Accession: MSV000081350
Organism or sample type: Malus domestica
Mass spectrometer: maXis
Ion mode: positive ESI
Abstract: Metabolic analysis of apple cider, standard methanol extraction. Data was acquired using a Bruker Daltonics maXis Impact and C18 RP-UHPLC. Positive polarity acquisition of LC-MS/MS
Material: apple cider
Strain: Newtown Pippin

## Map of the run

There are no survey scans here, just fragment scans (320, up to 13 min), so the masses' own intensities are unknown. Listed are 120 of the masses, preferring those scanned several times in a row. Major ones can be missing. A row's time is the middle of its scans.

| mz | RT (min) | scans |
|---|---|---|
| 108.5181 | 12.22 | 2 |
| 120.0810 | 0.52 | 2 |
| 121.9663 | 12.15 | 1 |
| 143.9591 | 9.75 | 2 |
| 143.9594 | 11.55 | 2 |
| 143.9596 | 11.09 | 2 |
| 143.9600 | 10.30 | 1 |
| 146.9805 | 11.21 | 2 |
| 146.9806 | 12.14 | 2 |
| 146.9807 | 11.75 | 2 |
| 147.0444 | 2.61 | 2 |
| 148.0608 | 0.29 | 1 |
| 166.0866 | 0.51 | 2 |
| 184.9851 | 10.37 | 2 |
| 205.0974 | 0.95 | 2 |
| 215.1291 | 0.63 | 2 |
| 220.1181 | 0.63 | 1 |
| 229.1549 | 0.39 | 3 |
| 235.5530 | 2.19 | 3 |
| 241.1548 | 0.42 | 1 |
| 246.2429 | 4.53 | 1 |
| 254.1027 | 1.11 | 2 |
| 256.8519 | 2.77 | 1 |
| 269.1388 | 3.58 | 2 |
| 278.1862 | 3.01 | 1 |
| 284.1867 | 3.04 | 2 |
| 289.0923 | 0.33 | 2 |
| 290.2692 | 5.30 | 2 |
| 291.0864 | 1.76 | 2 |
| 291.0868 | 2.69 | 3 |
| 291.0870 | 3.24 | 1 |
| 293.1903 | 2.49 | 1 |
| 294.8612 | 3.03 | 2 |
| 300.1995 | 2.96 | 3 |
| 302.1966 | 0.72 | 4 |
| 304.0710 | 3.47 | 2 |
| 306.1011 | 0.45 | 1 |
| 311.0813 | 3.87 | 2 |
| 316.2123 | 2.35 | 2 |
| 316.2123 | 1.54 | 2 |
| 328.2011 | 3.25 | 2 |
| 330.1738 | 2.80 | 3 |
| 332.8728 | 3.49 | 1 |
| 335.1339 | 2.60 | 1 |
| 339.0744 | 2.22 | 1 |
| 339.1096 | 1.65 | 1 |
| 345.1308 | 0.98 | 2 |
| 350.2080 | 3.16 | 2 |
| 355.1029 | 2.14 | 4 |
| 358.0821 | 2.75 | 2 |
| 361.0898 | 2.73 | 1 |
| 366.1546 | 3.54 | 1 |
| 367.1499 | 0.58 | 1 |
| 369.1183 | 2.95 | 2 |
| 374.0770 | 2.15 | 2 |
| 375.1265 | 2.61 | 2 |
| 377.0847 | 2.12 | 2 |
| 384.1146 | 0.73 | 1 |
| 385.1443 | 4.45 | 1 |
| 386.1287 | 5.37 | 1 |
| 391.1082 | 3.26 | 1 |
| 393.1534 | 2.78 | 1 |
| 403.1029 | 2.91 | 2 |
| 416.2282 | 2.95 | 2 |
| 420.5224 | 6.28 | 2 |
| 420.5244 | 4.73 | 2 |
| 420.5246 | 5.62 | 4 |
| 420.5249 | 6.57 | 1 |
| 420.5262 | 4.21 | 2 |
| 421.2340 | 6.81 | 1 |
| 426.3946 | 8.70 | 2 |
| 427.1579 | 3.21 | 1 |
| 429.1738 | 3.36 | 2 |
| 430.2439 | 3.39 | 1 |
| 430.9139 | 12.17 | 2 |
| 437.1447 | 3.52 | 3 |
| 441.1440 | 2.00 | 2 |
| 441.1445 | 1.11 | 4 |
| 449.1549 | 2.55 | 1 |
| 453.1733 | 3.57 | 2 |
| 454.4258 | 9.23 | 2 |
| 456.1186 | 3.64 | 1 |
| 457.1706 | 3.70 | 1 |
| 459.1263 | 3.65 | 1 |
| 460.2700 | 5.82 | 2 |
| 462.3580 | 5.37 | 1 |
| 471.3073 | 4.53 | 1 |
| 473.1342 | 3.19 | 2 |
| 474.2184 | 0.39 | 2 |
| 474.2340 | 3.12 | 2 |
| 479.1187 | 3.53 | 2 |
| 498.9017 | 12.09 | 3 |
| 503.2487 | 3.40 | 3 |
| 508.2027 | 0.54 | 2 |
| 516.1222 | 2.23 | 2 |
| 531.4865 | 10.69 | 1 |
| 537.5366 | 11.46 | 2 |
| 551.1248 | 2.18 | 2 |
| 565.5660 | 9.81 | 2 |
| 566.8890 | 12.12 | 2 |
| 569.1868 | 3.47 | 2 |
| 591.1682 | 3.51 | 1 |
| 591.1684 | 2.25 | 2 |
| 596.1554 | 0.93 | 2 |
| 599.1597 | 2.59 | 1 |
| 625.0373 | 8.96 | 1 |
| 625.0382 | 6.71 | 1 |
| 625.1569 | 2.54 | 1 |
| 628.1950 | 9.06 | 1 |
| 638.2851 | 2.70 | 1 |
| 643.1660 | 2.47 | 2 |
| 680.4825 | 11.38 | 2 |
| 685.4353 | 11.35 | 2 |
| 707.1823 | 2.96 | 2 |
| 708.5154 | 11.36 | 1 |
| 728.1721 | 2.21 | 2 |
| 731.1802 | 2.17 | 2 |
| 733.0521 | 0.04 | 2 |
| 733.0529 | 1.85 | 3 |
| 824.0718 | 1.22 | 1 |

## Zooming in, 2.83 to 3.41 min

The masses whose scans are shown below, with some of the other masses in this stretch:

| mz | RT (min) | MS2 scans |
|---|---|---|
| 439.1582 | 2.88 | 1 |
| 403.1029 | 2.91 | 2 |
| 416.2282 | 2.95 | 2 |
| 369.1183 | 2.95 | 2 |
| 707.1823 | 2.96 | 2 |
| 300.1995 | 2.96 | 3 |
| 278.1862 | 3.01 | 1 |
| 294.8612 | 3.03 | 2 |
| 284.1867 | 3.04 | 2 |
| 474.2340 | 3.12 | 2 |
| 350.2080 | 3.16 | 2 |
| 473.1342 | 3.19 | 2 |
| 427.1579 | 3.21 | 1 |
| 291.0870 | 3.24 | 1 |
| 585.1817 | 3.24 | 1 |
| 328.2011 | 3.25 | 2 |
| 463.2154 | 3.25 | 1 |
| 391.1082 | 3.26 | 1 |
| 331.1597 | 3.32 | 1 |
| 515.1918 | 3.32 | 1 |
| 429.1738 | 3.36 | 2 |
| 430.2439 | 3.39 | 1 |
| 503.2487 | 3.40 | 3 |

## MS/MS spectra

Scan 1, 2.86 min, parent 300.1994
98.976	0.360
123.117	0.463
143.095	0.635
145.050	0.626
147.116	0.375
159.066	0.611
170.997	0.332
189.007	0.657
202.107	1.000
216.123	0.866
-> Small ions: 123.117 C9H15+.

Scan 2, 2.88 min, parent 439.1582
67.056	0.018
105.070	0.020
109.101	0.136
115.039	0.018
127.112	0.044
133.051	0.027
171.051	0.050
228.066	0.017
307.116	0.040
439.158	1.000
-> Ion C19H28NaO10+, likely [M+Na]+ of C19H28O10; structure open. Another ion of the same compound would help confirm this.

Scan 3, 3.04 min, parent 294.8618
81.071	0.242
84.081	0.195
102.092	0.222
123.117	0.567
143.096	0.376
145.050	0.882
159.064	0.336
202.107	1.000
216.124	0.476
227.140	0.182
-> Small ions: 84.081 C5H10N+. Possible markers: 84.081 (lysine or pipecolate immonium).

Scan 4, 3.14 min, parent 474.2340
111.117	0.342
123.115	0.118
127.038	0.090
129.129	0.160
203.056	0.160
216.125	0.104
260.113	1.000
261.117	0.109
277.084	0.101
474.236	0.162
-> Small ions: 111.117 C8H15+.

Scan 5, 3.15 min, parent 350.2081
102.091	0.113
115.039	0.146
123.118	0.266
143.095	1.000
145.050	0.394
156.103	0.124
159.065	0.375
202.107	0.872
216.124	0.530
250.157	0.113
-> Ion C18H28N3O4+, likely [M+H]+ of C18H27N3O4; structure open. A better scan would help confirm this.

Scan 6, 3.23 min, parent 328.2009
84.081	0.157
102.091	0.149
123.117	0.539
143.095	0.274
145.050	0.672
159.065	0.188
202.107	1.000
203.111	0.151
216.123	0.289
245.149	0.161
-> Small ions: 123.117 C9H15+, 84.081 C5H10N+. Possible markers: 84.081 (lysine or pipecolate immonium).

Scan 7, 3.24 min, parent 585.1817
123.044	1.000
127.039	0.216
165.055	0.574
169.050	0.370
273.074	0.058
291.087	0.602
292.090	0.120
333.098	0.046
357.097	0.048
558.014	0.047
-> Assigned ions: 291.087 C15H15O6+, 169.050 C8H9O4+, 165.055 C9H9O3+, 123.044 C7H7O2+. Tentatively 3-hydroxyphloretin 2'-O-xylosylglucoside, O=C(CCc1ccc(O)c(O)c1)c1c(O)cc(O)cc1OC1OC(COC2OCC(O)C(O)C2O)C(O)C(O)C1O or a related isomer (C26H32O15, [M+H]+). Class: Flavonoids.

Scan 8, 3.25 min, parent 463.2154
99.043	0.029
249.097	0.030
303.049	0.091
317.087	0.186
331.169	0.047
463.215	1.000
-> Composition C19H36NaO11+; not identified further. A better scan would help confirm this.

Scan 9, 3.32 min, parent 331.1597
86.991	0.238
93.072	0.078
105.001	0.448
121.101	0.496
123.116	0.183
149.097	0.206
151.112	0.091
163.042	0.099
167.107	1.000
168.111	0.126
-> Small ions: 167.107 C10H15O2+, 149.097 C10H13O+, 121.101 C9H13+.

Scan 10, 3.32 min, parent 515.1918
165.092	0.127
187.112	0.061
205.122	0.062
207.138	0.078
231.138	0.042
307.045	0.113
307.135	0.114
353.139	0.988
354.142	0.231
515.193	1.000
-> Best ion formula, uncertain: C22H36NaO10S+.

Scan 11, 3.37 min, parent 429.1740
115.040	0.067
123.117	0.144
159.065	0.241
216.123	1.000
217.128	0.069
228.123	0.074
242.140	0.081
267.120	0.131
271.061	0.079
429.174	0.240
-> Composition C18H30NaO10+; not identified further. A better scan would help confirm this. Much of the strong signal is not assigned to this ion.

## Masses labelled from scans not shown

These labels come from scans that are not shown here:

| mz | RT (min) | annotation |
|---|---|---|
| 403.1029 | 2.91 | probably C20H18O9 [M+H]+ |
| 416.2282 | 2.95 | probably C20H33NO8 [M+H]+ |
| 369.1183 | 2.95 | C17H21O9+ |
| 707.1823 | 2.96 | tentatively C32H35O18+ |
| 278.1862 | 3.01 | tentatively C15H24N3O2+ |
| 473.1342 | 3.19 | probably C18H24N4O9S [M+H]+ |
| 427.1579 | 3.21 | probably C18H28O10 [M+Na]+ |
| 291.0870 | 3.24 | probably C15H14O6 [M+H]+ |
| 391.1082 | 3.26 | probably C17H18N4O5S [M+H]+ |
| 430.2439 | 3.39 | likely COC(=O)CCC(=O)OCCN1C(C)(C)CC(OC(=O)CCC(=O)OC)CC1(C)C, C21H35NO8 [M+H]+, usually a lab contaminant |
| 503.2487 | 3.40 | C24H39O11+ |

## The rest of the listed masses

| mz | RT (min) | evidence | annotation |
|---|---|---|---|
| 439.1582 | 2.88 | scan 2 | probably C19H28O10 [M+Na]+ |
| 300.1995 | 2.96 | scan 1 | unknown |
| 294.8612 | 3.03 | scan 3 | unknown |
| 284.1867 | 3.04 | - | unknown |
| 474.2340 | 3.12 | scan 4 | unknown |
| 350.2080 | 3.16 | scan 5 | probably C18H27N3O4 [M+H]+ |
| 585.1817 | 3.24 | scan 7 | tentatively 3-hydroxyphloretin 2'-O-xylosylglucoside or an isomer, C26H32O15 [M+H]+ |
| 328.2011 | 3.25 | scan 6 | unknown |
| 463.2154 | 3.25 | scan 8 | probably C19H36NaO11+ |
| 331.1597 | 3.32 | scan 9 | unknown |
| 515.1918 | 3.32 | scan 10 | tentatively C22H36NaO10S+ |
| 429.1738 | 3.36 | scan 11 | probably C18H30NaO10+ (the spectrum may be mixed) |